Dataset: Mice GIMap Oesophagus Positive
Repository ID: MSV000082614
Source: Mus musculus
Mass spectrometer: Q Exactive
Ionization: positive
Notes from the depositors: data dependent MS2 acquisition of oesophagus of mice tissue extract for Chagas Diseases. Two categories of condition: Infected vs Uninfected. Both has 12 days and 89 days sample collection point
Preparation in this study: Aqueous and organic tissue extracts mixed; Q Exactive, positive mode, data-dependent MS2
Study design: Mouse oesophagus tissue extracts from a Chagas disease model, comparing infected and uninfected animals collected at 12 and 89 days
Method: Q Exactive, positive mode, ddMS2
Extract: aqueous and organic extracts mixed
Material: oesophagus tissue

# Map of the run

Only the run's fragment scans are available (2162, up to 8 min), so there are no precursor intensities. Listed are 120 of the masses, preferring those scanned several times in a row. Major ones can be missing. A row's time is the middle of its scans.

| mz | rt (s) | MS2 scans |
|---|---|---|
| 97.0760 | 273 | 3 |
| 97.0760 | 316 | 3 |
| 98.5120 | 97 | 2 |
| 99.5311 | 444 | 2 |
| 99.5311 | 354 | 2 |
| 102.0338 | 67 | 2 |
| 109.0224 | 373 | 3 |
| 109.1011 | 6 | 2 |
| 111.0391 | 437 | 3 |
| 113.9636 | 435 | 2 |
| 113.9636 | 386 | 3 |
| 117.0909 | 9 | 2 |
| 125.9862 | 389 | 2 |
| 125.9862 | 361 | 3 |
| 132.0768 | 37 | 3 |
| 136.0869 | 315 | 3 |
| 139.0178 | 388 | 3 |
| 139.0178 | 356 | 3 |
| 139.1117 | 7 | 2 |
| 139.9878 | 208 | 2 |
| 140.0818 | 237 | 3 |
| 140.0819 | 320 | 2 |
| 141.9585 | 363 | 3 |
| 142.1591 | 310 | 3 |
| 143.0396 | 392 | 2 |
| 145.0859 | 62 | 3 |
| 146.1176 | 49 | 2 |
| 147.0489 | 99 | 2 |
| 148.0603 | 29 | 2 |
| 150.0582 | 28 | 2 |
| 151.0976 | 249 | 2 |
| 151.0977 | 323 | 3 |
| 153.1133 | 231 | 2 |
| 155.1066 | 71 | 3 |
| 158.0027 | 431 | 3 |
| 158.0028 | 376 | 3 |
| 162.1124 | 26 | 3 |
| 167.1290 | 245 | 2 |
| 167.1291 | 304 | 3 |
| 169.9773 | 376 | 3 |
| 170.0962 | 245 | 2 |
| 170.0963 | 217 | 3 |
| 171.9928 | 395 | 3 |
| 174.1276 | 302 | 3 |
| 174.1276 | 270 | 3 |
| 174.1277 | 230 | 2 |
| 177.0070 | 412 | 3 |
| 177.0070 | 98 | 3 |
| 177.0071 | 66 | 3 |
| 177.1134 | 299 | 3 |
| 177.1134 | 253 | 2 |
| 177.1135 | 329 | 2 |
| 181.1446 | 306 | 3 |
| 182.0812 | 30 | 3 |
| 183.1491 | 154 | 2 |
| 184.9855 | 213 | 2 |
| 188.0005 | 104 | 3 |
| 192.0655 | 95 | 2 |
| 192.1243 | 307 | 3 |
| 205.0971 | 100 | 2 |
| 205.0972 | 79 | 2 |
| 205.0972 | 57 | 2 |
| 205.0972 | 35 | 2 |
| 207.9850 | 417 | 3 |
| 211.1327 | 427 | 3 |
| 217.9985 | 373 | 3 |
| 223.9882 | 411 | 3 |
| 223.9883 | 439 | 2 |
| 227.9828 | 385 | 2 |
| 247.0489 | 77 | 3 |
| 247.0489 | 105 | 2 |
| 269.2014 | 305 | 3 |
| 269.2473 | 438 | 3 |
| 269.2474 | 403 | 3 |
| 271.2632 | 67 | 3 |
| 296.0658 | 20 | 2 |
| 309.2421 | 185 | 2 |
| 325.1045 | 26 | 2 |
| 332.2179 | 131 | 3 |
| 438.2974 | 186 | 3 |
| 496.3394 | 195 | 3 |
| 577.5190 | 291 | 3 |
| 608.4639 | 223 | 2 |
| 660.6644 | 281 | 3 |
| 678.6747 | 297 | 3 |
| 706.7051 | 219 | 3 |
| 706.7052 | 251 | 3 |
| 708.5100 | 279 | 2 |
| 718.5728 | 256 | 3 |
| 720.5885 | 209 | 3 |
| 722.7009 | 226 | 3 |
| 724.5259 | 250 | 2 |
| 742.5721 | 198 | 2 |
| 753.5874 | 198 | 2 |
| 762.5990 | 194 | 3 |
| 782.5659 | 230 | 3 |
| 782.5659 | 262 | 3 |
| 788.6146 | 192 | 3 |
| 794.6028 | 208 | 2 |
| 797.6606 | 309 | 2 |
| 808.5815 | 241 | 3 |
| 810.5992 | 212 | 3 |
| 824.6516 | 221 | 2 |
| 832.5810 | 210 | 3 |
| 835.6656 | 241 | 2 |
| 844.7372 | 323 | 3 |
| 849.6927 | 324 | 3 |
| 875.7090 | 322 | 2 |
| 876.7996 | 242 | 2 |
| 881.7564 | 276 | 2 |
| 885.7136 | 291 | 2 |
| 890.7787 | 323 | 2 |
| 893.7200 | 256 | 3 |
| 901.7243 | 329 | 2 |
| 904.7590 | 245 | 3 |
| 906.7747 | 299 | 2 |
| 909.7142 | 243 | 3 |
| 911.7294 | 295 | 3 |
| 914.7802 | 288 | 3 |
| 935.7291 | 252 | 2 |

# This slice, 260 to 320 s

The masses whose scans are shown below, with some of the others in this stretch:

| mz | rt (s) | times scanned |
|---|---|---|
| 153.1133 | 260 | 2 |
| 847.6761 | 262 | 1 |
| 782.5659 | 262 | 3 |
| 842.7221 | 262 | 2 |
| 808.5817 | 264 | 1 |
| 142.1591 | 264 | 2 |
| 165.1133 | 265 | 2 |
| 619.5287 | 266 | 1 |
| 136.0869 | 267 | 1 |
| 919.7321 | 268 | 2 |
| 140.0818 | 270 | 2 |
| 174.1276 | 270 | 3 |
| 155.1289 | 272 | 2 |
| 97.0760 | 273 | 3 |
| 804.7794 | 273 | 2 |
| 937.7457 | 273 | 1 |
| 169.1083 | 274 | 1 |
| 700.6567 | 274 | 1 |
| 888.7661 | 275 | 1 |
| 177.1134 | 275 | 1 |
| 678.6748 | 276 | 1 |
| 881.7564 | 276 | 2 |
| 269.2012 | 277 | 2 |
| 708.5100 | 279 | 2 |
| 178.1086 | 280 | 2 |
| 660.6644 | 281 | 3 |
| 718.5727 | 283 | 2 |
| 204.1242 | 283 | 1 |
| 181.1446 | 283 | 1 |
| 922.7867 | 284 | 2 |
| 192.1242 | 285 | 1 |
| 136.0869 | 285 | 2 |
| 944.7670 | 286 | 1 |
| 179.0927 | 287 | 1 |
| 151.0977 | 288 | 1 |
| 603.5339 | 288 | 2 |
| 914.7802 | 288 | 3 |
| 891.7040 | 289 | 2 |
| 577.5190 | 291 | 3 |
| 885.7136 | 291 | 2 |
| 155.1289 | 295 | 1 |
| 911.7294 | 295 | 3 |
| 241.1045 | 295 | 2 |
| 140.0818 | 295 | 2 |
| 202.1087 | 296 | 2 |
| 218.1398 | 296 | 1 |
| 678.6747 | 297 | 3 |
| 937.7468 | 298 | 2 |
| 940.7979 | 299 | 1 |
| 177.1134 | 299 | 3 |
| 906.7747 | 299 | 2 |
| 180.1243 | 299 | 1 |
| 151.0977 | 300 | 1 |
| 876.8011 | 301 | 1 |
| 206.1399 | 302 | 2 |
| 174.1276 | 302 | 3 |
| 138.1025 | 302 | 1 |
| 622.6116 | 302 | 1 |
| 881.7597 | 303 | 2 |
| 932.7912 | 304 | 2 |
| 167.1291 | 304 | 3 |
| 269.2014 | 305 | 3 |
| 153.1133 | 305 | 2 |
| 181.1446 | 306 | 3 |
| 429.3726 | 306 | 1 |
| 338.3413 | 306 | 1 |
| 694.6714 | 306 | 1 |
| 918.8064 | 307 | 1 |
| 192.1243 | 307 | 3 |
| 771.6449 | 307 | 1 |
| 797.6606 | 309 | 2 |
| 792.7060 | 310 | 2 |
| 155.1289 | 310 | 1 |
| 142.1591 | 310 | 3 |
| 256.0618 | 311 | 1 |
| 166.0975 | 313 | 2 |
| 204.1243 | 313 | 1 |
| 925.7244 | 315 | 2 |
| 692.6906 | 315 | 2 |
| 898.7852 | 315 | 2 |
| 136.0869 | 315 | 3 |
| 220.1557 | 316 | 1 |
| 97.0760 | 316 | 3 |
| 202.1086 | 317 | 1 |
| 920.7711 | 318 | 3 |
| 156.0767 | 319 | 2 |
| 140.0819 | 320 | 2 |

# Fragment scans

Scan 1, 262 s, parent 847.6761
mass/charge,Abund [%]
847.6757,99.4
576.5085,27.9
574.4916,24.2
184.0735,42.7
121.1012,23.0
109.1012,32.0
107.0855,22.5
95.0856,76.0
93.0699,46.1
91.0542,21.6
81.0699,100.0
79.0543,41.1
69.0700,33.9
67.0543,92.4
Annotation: Fragments with one fitting formula: 121.1012 C9H13+, 109.1012 C8H13+, 107.0855 C8H11+, 95.0856 C7H11+, 93.0699 C7H9+, 91.0542 C7H7+, 81.0699 C6H9+, 79.0543 C6H7+, 69.0700 C5H9+, 67.0543 C5H7+.

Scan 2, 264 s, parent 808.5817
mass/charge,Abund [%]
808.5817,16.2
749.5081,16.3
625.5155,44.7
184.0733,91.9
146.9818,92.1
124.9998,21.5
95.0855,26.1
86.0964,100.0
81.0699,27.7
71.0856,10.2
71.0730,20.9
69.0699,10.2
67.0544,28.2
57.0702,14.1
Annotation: Ion formula probably C44H84NNaO8P+.
Assigned peaks: 57.0702 C4H9+ | 67.0544 C5H7+ | 69.0699 C5H9+ | 71.0856 C5H11+ | 81.0699 C6H9+ | 86.0964 C5H12N+ | 95.0855 C7H11+ | 146.9818 C2H5NaO4P+ | 749.5081 C41H75NaO8P+ | 808.5817 C44H84NNaO8P+ (precursor)

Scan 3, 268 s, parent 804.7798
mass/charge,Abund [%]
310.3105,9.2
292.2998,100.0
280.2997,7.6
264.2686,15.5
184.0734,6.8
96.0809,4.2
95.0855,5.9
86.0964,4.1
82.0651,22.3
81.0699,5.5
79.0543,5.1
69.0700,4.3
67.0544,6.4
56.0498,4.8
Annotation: Ion formula probably C52H102NO4+. This scan alone may not settle the call.
Assigned peaks: 56.0498 C3H6N+ | 67.0544 C5H7+ | 69.0700 C5H9+ | 79.0543 C6H7+ | 81.0699 C6H9+ | 82.0651 C5H8N+ | 86.0964 C5H12N+ | 95.0855 C7H11+ | 96.0809 C6H10N+ | 264.2686 C18H34N+ | 280.2997 C19H38N+ | 292.2998 C20H38N+ | 310.3105 C20H40NO+

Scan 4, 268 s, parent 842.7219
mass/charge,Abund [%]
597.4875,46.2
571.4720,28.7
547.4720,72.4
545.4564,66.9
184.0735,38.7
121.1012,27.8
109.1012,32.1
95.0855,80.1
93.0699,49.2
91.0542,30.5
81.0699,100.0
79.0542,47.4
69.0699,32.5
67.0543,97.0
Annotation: The ion is best explained as C53H96NO6+.
Assigned peaks: 67.0543 C5H7+ | 69.0699 C5H9+ | 79.0542 C6H7+ | 81.0699 C6H9+ | 91.0542 C7H7+ | 93.0699 C7H9+ | 95.0855 C7H11+ | 109.1012 C8H13+ | 121.1012 C9H13+ | 545.4564 C35H61O4+ | 547.4720 C35H63O4+ | 571.4720 C37H63O4+ | 597.4875 C39H65O4+

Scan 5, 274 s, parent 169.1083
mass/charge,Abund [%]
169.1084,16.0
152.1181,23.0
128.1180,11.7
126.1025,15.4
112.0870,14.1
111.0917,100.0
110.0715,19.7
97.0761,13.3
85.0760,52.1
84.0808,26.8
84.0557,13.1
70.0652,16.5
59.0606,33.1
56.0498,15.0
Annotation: Composition C7H13N4O+; not identified further.
Assigned peaks: 56.0498 C3H6N+ | 59.0606 C2H7N2+ | 70.0652 C4H8N+ | 84.0557 C3H6N3+ | 84.0808 C5H10N+ | 85.0760 C4H9N2+ | 97.0761 C5H9N2+ | 110.0715 C5H8N3+ | 111.0917 C6H11N2+ | 112.0870 C5H10N3+ | 126.1025 C6H12N3+ | 169.1084 C7H13N4O+ (precursor)

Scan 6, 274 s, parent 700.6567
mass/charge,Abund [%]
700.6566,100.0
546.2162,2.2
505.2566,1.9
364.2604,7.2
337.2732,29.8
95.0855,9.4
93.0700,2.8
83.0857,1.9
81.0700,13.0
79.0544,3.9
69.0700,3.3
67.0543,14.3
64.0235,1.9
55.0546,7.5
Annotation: [M+Na]+ of Cer 44:1;O2, C44H87NO3. Another ion of the same compound would help confirm this.
Assigned peaks: 55.0546 C4H7+ | 67.0543 C5H7+ | 69.0700 C5H9+ | 79.0544 C6H7+ | 81.0700 C6H9+ | 83.0857 C6H11+ | 93.0700 C7H9+ | 95.0855 C7H11+ | 337.2732 C21H37O3+ | 700.6566 C44H87NNaO3+ (precursor)

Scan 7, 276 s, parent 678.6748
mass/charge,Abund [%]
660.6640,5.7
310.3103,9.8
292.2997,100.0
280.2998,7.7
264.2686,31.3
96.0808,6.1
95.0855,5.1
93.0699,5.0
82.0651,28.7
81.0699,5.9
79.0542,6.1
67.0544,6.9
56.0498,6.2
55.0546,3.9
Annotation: Appears at about the same time as scan 6, and together they fit one molecule, C44H87NO3, as [M+Na]+ there and [M+H]+ here. Lipid: Cer 44:1;O2 (C44H87NO3, [M+H]+).
Assigned peaks: 56.0498 C3H6N+ | 67.0544 C5H7+ | 79.0542 C6H7+ | 81.0699 C6H9+ | 82.0651 C5H8N+ | 93.0699 C7H9+ | 95.0855 C7H11+ | 96.0808 C6H10N+ | 264.2686 C18H34N+ | 280.2998 C19H38N+ | 292.2997 C20H38N+ | 310.3103 C20H40NO+ | 660.6640 C44H86NO2+

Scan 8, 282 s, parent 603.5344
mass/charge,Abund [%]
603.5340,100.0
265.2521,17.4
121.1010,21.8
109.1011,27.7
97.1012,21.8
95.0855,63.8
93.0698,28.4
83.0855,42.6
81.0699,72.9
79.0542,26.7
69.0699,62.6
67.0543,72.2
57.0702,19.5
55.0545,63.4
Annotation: Likely formula C39H72O5 ([M+H-H2O]+, ion C39H71O4+). Likely class: Glycerolipids.
Assigned peaks: 55.0545 C4H7+ | 57.0702 C4H9+ | 67.0543 C5H7+ | 69.0699 C5H9+ | 79.0542 C6H7+ | 81.0699 C6H9+ | 83.0855 C6H11+ | 93.0698 C7H9+ | 95.0855 C7H11+ | 97.1012 C7H13+ | 109.1011 C8H13+ | 121.1010 C9H13+ | 265.2521 C18H33O+ | 603.5340 C39H71O4+ (precursor)

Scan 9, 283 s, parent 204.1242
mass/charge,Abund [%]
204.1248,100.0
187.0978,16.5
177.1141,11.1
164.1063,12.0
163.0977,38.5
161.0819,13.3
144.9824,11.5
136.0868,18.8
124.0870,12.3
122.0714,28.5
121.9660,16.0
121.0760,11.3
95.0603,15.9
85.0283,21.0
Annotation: Composition C10H14N5+; not identified further.
Assigned peaks: 95.0603 C5H7N2+ | 121.0760 C7H9N2+ | 122.0714 C6H8N3+ | 124.0870 C6H10N3+ | 136.0868 C7H10N3+ | 161.0819 C8H9N4+ | 163.0977 C8H11N4+ | 164.1063 C8H12N4+• | 187.0978 C10H11N4+ | 204.1248 C10H14N5+ (precursor)

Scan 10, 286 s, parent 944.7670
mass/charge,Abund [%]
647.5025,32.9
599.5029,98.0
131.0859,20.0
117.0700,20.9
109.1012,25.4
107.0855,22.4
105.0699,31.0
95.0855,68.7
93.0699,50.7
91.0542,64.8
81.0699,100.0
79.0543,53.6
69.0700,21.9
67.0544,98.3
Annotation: Ion formula probably C59H103NNaO6+. Another ion of the same compound would help confirm this.
Assigned peaks: 67.0544 C5H7+ | 69.0700 C5H9+ | 79.0543 C6H7+ | 81.0699 C6H9+ | 91.0542 C7H7+ | 93.0699 C7H9+ | 95.0855 C7H11+ | 105.0699 C8H9+ | 107.0855 C8H11+ | 109.1012 C8H13+ | 117.0700 C9H9+ | 131.0859 C10H11+

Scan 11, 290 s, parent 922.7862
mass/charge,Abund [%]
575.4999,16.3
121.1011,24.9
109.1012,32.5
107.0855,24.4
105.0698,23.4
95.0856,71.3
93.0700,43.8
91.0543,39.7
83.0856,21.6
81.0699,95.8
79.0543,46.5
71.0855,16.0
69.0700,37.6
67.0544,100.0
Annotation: Likely formula C59H100O6 ([M+NH4]+, ion C59H104NO6+).
Assigned peaks: 67.0544 C5H7+ | 69.0700 C5H9+ | 71.0855 C5H11+ | 79.0543 C6H7+ | 81.0699 C6H9+ | 83.0856 C6H11+ | 91.0543 C7H7+ | 93.0700 C7H9+ | 95.0856 C7H11+ | 105.0698 C8H9+ | 107.0855 C8H11+ | 109.1012 C8H13+ | 121.1011 C9H13+

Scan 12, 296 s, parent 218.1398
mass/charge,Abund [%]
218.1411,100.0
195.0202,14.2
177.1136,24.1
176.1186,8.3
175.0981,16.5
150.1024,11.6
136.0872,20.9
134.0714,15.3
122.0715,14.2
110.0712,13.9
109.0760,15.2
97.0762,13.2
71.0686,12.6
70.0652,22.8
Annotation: Composition C11H16N5+; not identified further. Another ion of the same compound would help confirm this.
Assigned peaks: 70.0652 C4H8N+ | 97.0762 C5H9N2+ | 109.0760 C6H9N2+ | 110.0712 C5H8N3+ | 122.0715 C6H8N3+ | 134.0714 C7H8N3+ | 136.0872 C7H10N3+ | 150.1024 C8H12N3+ | 175.0981 C9H11N4+ | 176.1186 C10H14N3+ | 218.1411 C11H16N5+ (precursor)

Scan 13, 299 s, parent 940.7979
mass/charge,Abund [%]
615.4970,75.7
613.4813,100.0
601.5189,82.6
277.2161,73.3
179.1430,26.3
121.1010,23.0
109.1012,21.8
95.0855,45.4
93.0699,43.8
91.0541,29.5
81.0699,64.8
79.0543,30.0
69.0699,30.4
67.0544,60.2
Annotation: Ion formula probably C59H106NO7+.
Assigned peaks: 67.0544 C5H7+ | 69.0699 C5H9+ | 79.0543 C6H7+ | 81.0699 C6H9+ | 91.0541 C7H7+ | 93.0699 C7H9+ | 95.0855 C7H11+ | 109.1012 C8H13+ | 121.1010 C9H13+ | 179.1430 C12H19O+ | 277.2161 C18H29O2+ | 601.5189 C39H69O4+ | 613.4813 C39H65O5+ | 615.4970 C39H67O5+

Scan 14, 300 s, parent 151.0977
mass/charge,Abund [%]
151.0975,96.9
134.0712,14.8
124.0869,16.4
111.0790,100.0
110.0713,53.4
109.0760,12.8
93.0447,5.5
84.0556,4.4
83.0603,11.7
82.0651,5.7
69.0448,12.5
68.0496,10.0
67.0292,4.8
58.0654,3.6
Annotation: Composition C7H11N4+; not identified further.
Assigned peaks: 67.0292 C3H3N2+ | 68.0496 C4H6N+ | 69.0448 C3H5N2+ | 82.0651 C5H8N+ | 83.0603 C4H7N2+ | 84.0556 C3H6N3+ | 93.0447 C5H5N2+ | 109.0760 C6H9N2+ | 110.0713 C5H8N3+ | 124.0869 C6H10N3+ | 134.0712 C7H8N3+ | 151.0975 C7H11N4+ (precursor)

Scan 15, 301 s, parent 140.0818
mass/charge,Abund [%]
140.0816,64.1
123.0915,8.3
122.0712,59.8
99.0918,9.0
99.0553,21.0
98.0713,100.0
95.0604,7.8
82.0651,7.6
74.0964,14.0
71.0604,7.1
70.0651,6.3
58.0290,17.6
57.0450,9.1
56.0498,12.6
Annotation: Likely formula C6H9N3O ([M+H]+, ion C6H10N3O+).
Assigned peaks: 56.0498 C3H6N+ | 57.0450 C2H5N2+ | 58.0290 C2H4NO+ | 70.0651 C4H8N+ | 71.0604 C3H7N2+ | 82.0651 C5H8N+ | 95.0604 C5H7N2+ | 98.0713 C4H8N3+ | 99.0553 C4H7N2O+ | 122.0712 C6H8N3+ | 140.0816 C6H10N3O+ (precursor)

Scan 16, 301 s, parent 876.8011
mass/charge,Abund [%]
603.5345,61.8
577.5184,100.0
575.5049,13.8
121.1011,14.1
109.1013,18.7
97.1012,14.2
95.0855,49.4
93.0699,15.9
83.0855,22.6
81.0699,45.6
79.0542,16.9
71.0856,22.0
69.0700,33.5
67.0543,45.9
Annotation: [M+NH4]+ of TG 52:2, C55H102O6 (rule-based lipid annotation).
Assigned peaks: 67.0543 C5H7+ | 69.0700 C5H9+ | 71.0856 C5H11+ | 79.0542 C6H7+ | 81.0699 C6H9+ | 83.0855 C6H11+ | 93.0699 C7H9+ | 95.0855 C7H11+ | 97.1012 C7H13+ | 109.1013 C8H13+ | 121.1011 C9H13+ | 575.5049 C37H67O4+ | 577.5184 C37H69O4+ | 603.5345 C39H71O4+

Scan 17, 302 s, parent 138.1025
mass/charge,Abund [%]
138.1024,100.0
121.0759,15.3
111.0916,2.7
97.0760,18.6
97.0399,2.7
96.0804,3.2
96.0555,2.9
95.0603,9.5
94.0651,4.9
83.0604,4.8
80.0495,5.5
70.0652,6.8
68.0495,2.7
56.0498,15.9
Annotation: Composition C7H12N3+; not identified further.
Assigned peaks: 56.0498 C3H6N+ | 68.0495 C4H6N+ | 70.0652 C4H8N+ | 80.0495 C5H6N+ | 83.0604 C4H7N2+ | 94.0651 C6H8N+ | 95.0603 C5H7N2+ | 96.0555 C4H6N3+ | 96.0804 C6H10N+ | 97.0760 C5H9N2+ | 111.0916 C6H11N2+ | 121.0759 C7H9N2+ | 138.1024 C7H12N3+ (precursor)

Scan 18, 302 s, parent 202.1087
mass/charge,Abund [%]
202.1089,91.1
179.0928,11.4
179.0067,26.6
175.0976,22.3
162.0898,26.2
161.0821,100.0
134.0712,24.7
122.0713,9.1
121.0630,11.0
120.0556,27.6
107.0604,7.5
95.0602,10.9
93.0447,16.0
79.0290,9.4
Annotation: Ion formula probably C10H12N5+.
Assigned peaks: 79.0290 C4H3N2+ | 93.0447 C5H5N2+ | 95.0602 C5H7N2+ | 107.0604 C6H7N2+ | 120.0556 C6H6N3+ | 121.0630 C6H7N3+• | 122.0713 C6H8N3+ | 134.0712 C7H8N3+ | 161.0821 C8H9N4+ | 162.0898 C8H10N4+• | 175.0976 C9H11N4+ | 202.1089 C10H12N5+ (precursor)

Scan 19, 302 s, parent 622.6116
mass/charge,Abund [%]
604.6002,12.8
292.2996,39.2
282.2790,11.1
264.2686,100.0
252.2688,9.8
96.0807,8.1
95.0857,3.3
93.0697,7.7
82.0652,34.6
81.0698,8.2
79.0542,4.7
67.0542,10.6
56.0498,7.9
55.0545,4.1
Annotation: Fragments are those of a ceramide. Mass fits Cer 40:1;O2, C40H79NO3, as [M+H]+.
Assigned peaks: 55.0545 C4H7+ | 56.0498 C3H6N+ | 67.0542 C5H7+ | 79.0542 C6H7+ | 81.0698 C6H9+ | 82.0652 C5H8N+ | 93.0697 C7H9+ | 96.0807 C6H10N+ | 252.2688 C17H34N+ | 264.2686 C18H34N+ | 282.2790 C18H36NO+ | 292.2996 C20H38N+

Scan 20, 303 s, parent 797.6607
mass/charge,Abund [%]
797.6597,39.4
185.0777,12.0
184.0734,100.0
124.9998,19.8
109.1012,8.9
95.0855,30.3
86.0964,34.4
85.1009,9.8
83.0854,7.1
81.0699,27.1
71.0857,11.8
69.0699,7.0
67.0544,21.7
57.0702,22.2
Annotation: Fragments with one fitting formula: 109.1012 C8H13+, 95.0855 C7H11+, 86.0964 C5H12N+, 85.1009 C6H13+, 83.0854 C6H11+, 81.0699 C6H9+, 71.0857 C5H11+, 69.0699 C5H9+, 67.0544 C5H7+, 57.0702 C4H9+.

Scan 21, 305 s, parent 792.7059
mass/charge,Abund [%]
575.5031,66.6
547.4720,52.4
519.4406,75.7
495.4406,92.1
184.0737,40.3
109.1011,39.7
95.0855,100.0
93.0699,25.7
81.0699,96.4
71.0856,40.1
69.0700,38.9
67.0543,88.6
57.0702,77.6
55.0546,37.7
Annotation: Precursor ion composition C49H94NO6+; no structure assigned.
Assigned peaks: 55.0546 C4H7+ | 57.0702 C4H9+ | 67.0543 C5H7+ | 69.0700 C5H9+ | 71.0856 C5H11+ | 81.0699 C6H9+ | 93.0699 C7H9+ | 95.0855 C7H11+ | 109.1011 C8H13+ | 495.4406 C31H59O4+ | 519.4406 C33H59O4+ | 547.4720 C35H63O4+ | 575.5031 C37H67O4+

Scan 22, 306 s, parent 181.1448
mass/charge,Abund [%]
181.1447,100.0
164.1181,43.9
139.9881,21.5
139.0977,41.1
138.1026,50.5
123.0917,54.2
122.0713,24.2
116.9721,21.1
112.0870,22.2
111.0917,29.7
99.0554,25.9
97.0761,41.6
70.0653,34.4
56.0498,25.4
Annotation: Ion formula probably C9H17N4+.
Assigned peaks: 56.0498 C3H6N+ | 70.0653 C4H8N+ | 97.0761 C5H9N2+ | 111.0917 C6H11N2+ | 112.0870 C5H10N3+ | 122.0713 C6H8N3+ | 123.0917 C7H11N2+ | 138.1026 C7H12N3+ | 139.0977 C6H11N4+ | 164.1181 C9H14N3+ | 181.1447 C9H17N4+ (precursor)

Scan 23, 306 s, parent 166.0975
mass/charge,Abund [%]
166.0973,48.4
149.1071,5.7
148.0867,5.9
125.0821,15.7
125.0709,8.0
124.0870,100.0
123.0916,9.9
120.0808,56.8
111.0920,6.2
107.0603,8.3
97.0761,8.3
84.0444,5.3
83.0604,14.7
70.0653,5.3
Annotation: Composition C8H12N3O+; not identified further.
Assigned peaks: 70.0653 C4H8N+ | 83.0604 C4H7N2+ | 84.0444 C4H6NO+ | 97.0761 C5H9N2+ | 107.0603 C6H7N2+ | 111.0920 C6H11N2+ | 123.0916 C7H11N2+ | 124.0870 C6H10N3+ | 125.0709 C6H9N2O+ | 148.0867 C8H10N3+ | 166.0973 C8H12N3O+ (precursor)

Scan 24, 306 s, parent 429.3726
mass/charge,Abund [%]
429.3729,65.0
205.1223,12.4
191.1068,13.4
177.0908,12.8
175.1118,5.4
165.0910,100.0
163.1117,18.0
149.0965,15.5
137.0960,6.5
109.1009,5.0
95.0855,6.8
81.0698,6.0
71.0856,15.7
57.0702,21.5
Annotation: Composition C29H49O2+; not identified further. Likely class: Prenol lipids.
Candidates for C29H48O2 [M+H]+, with the chance of each: 26% Cc1c(C)c2c(c(C)c1O)CCC(C)(C=CCC(C)CCCC(C)CCCC(C)C)O2 | 74% none of these
Assigned peaks: 57.0702 C4H9+ | 71.0856 C5H11+ | 81.0698 C6H9+ | 95.0855 C7H11+ | 109.1009 C8H13+ | 137.0960 C9H13O+ | 149.0965 C10H13O+ | 163.1117 C11H15O+ | 165.0910 C10H13O2+ | 175.1118 C12H15O+ | 177.0908 C11H13O2+ | 191.1068 C12H15O2+ | 205.1223 C13H17O2+ | 429.3729 C29H49O2+ (precursor)

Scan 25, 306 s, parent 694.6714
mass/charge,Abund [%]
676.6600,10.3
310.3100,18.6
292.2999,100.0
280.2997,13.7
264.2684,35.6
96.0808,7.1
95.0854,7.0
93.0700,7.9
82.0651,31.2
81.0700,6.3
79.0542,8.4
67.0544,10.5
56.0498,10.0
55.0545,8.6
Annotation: Likely formula C44H87NO4 ([M+H]+, ion C44H88NO4+). Likely class: Sphingolipids.
Assigned peaks: 55.0545 C4H7+ | 56.0498 C3H6N+ | 67.0544 C5H7+ | 79.0542 C6H7+ | 81.0700 C6H9+ | 82.0651 C5H8N+ | 93.0700 C7H9+ | 95.0854 C7H11+ | 96.0808 C6H10N+ | 264.2684 C18H34N+ | 280.2997 C19H38N+ | 292.2999 C20H38N+ | 310.3100 C20H40NO+ | 676.6600 C44H86NO3+

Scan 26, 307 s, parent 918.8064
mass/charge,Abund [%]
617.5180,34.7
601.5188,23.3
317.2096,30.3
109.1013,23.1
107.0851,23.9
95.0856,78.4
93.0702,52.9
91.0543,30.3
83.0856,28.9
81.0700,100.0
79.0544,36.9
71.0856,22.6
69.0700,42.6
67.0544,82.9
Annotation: Fragments with one fitting formula: 109.1013 C8H13+, 107.0851 C8H11+, 95.0856 C7H11+, 93.0702 C7H9+, 91.0543 C7H7+, 83.0856 C6H11+, 81.0700 C6H9+, 79.0544 C6H7+, 71.0856 C5H11+, 69.0700 C5H9+, 67.0544 C5H7+.

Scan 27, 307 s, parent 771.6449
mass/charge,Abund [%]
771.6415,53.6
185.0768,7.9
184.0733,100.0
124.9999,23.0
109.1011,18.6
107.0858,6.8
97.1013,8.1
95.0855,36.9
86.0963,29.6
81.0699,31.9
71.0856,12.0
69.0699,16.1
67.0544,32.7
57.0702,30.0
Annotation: Fragments with one fitting formula: 109.1011 C8H13+, 107.0858 C8H11+, 97.1013 C7H13+, 95.0855 C7H11+, 86.0963 C5H12N+, 81.0699 C6H9+, 71.0856 C5H11+, 69.0699 C5H9+, 67.0544 C5H7+, 57.0702 C4H9+.

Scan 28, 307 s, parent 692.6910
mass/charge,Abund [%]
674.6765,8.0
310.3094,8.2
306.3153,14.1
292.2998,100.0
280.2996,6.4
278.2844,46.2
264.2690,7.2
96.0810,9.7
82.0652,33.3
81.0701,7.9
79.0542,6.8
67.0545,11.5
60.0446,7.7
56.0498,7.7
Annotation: A weak lead: Cer 45:1;O2, C45H89NO3, [M+H]+.
Assigned peaks: 56.0498 C3H6N+ | 60.0446 C2H6NO+ | 67.0545 C5H7+ | 79.0542 C6H7+ | 81.0701 C6H9+ | 82.0652 C5H8N+ | 96.0810 C6H10N+ | 264.2690 C18H34N+ | 278.2844 C19H36N+ | 280.2996 C19H38N+ | 292.2998 C20H38N+ | 306.3153 C21H40N+ | 310.3094 C20H40NO+

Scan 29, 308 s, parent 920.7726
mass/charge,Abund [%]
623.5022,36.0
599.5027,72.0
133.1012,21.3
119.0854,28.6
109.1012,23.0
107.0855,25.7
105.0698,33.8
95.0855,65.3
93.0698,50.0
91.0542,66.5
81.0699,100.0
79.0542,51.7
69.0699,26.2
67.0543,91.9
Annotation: Level 3: TG 56:8 | C59H98O6 | [M+NH4]+.
Assigned peaks: 67.0543 C5H7+ | 69.0699 C5H9+ | 79.0542 C6H7+ | 81.0699 C6H9+ | 91.0542 C7H7+ | 93.0698 C7H9+ | 95.0855 C7H11+ | 105.0698 C8H9+ | 107.0855 C8H11+ | 109.1012 C8H13+ | 119.0854 C9H11+ | 133.1012 C10H13+ | 599.5027 C39H67O4+ | 623.5022 C41H67O4+

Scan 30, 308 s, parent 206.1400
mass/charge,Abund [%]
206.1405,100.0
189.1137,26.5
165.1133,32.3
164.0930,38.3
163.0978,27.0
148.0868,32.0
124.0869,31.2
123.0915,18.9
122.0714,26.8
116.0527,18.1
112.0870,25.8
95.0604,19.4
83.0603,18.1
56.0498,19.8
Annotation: Ion formula probably C10H16N5+.
Assigned peaks: 56.0498 C3H6N+ | 83.0603 C4H7N2+ | 95.0604 C5H7N2+ | 112.0870 C5H10N3+ | 122.0714 C6H8N3+ | 123.0915 C7H11N2+ | 124.0869 C6H10N3+ | 148.0868 C8H10N3+ | 163.0978 C8H11N4+ | 164.0930 C7H10N5+ | 165.1133 C8H13N4+ | 189.1137 C10H13N4+ | 206.1405 C10H16N5+ (precursor)

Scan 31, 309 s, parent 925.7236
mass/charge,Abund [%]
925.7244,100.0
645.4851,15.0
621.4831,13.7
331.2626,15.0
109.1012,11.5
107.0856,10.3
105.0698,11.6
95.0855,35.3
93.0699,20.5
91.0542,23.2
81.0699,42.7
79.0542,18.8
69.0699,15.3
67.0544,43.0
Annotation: Elutes with scan 29, and the two masses fit one molecule, C59H98O6, as [M+NH4]+ there and [M+Na]+ here. The ion is then C59H98NaO6+.
Assigned peaks: 67.0544 C5H7+ | 69.0699 C5H9+ | 79.0542 C6H7+ | 81.0699 C6H9+ | 91.0542 C7H7+ | 93.0699 C7H9+ | 95.0855 C7H11+ | 105.0698 C8H9+ | 107.0856 C8H11+ | 109.1012 C8H13+ | 331.2626 C22H35O2+ | 621.4831 C39H66NaO4+ | 925.7244 C59H98NaO6+ (precursor)

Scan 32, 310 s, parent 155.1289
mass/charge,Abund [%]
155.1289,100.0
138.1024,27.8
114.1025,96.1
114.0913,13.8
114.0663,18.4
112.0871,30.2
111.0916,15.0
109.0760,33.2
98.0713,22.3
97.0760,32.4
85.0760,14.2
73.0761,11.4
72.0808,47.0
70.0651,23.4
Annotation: Composition C7H15N4+; not identified further.
Assigned peaks: 70.0651 C4H8N+ | 72.0808 C4H10N+ | 73.0761 C3H9N2+ | 85.0760 C4H9N2+ | 97.0760 C5H9N2+ | 98.0713 C4H8N3+ | 109.0760 C6H9N2+ | 111.0916 C6H11N2+ | 112.0871 C5H10N3+ | 114.1025 C5H12N3+ | 138.1024 C7H12N3+ | 155.1289 C7H15N4+ (precursor)

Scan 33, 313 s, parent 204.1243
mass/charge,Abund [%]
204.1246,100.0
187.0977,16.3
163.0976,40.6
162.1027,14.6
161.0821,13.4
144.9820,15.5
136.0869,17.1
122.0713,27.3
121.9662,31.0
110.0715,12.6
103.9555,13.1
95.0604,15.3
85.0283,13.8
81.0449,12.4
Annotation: Composition C10H14N5+; not identified further.
Assigned peaks: 81.0449 C4H5N2+ | 95.0604 C5H7N2+ | 110.0715 C5H8N3+ | 122.0713 C6H8N3+ | 136.0869 C7H10N3+ | 161.0821 C8H9N4+ | 162.1027 C9H12N3+ | 163.0976 C8H11N4+ | 187.0977 C10H11N4+ | 204.1246 C10H14N5+ (precursor)

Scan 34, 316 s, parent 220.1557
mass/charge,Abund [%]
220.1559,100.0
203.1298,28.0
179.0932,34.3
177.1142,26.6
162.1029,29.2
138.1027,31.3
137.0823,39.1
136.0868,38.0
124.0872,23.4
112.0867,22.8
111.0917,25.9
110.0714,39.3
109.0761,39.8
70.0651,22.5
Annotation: Ion formula probably C11H18N5+.
Assigned peaks: 70.0651 C4H8N+ | 109.0761 C6H9N2+ | 110.0714 C5H8N3+ | 111.0917 C6H11N2+ | 112.0867 C5H10N3+ | 124.0872 C6H10N3+ | 136.0868 C7H10N3+ | 137.0823 C6H9N4+ | 138.1027 C7H12N3+ | 162.1029 C9H12N3+ | 203.1298 C11H15N4+ | 220.1559 C11H18N5+ (precursor)

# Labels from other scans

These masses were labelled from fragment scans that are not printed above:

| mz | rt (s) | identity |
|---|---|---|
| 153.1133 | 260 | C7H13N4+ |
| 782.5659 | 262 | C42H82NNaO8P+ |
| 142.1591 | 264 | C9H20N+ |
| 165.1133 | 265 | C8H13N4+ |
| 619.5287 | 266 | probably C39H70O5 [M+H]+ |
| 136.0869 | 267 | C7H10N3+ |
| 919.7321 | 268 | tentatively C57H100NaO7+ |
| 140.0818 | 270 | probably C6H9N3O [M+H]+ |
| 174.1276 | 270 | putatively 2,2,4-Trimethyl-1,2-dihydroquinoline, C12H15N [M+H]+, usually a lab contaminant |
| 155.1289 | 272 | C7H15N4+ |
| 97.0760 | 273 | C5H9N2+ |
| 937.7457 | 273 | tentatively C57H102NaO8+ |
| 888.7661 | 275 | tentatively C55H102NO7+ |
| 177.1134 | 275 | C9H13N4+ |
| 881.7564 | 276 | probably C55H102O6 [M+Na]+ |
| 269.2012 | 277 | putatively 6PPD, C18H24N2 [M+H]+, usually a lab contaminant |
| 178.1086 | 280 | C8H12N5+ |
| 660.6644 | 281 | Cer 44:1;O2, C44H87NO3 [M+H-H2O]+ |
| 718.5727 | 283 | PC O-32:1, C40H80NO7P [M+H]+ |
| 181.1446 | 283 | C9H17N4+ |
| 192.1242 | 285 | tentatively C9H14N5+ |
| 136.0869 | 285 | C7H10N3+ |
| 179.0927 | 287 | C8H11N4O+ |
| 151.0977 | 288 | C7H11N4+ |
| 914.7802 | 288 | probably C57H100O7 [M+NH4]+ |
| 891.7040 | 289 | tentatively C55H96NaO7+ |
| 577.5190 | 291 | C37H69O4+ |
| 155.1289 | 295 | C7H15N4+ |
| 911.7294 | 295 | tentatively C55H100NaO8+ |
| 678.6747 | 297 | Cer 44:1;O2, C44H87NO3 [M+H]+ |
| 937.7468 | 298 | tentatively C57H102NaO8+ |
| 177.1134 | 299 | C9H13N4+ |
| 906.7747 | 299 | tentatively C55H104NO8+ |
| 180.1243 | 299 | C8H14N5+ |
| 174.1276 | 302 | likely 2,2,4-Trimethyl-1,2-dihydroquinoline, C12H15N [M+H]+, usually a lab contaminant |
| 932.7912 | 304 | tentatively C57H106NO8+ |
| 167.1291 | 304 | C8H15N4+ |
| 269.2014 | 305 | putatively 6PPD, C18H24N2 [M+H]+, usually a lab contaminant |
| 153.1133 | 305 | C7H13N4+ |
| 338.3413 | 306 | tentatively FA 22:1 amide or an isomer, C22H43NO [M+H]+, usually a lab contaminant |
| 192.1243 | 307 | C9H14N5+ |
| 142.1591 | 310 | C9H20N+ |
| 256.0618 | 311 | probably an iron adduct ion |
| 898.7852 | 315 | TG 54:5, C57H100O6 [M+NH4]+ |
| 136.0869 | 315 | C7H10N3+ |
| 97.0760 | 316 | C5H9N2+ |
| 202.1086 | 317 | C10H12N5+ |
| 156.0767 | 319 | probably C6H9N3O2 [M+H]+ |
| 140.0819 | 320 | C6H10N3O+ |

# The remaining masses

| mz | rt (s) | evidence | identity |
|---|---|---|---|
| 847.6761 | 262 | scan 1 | unknown |
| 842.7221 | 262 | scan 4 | C53H96NO6+ |
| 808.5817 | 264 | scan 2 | tentatively C44H84NNaO8P+ |
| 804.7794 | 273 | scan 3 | tentatively C52H102NO4+ |
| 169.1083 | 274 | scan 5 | C7H13N4O+ |
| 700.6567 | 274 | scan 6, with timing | probably [M+Na]+ of the molecule that gives 678.6748 (Cer 44:1;O2) |
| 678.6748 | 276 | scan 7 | Cer 44:1;O2, C44H87NO3 [M+H]+ |
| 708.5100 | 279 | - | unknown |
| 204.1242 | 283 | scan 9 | C10H14N5+ |
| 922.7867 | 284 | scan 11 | probably C59H100O6 [M+NH4]+ |
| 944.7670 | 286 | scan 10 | tentatively C59H103NNaO6+ |
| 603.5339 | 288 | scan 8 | probably C39H72O5 [M+H-H2O]+ |
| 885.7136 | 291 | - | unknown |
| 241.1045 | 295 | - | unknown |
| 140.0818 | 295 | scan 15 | probably C6H9N3O [M+H]+ |
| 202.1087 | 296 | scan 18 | tentatively C10H12N5+ |
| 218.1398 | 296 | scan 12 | probably C11H16N5+ |
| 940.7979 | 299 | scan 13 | tentatively C59H106NO7+ |
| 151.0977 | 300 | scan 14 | C7H11N4+ |
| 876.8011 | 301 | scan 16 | TG 52:2, C55H102O6 [M+NH4]+ |
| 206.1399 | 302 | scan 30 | tentatively C10H16N5+ |
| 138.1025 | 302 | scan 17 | C7H12N3+ |
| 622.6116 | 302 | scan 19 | Cer 40:1;O2, C40H79NO3 [M+H]+ |
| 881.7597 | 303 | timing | probably [M+Na]+ of the molecule that gives 876.8011 (TG 52:2) |
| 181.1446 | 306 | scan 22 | tentatively C9H17N4+ |
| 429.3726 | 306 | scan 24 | C29H49O2+ |
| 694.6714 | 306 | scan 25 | probably C44H87NO4 [M+H]+ |
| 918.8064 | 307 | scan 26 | unknown |
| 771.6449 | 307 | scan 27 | unknown |
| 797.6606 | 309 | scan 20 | unknown |
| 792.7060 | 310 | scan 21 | C49H94NO6+ |
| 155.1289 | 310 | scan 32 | C7H15N4+ |
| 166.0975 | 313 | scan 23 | C8H12N3O+ |
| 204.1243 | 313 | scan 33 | C10H14N5+ |
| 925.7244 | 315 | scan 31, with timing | probably [M+Na]+ of the molecule that gives 920.7711 (TG 56:8) |
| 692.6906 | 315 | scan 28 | tentatively Cer 45:1;O2, C45H89NO3 [M+H]+ |
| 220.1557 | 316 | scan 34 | tentatively C11H18N5+ |
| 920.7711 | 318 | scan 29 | TG 56:8, C59H98O6 [M+NH4]+ |

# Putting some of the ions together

- At 276 s, 2 masses probably come from one molecule, Cer 44:1;O2 (C44H87NO3): 678.6748 [M+H]+ and 700.6567 [M+Na]+.
- At 301 s, 2 masses probably come from one molecule, TG 52:2 (C55H102O6): 876.8011 [M+NH4]+ and 881.7597 [M+Na]+.
- At 318 s, 2 masses probably come from one molecule, TG 56:8 (C59H98O6): 920.7711 [M+NH4]+ and 925.7244 [M+Na]+.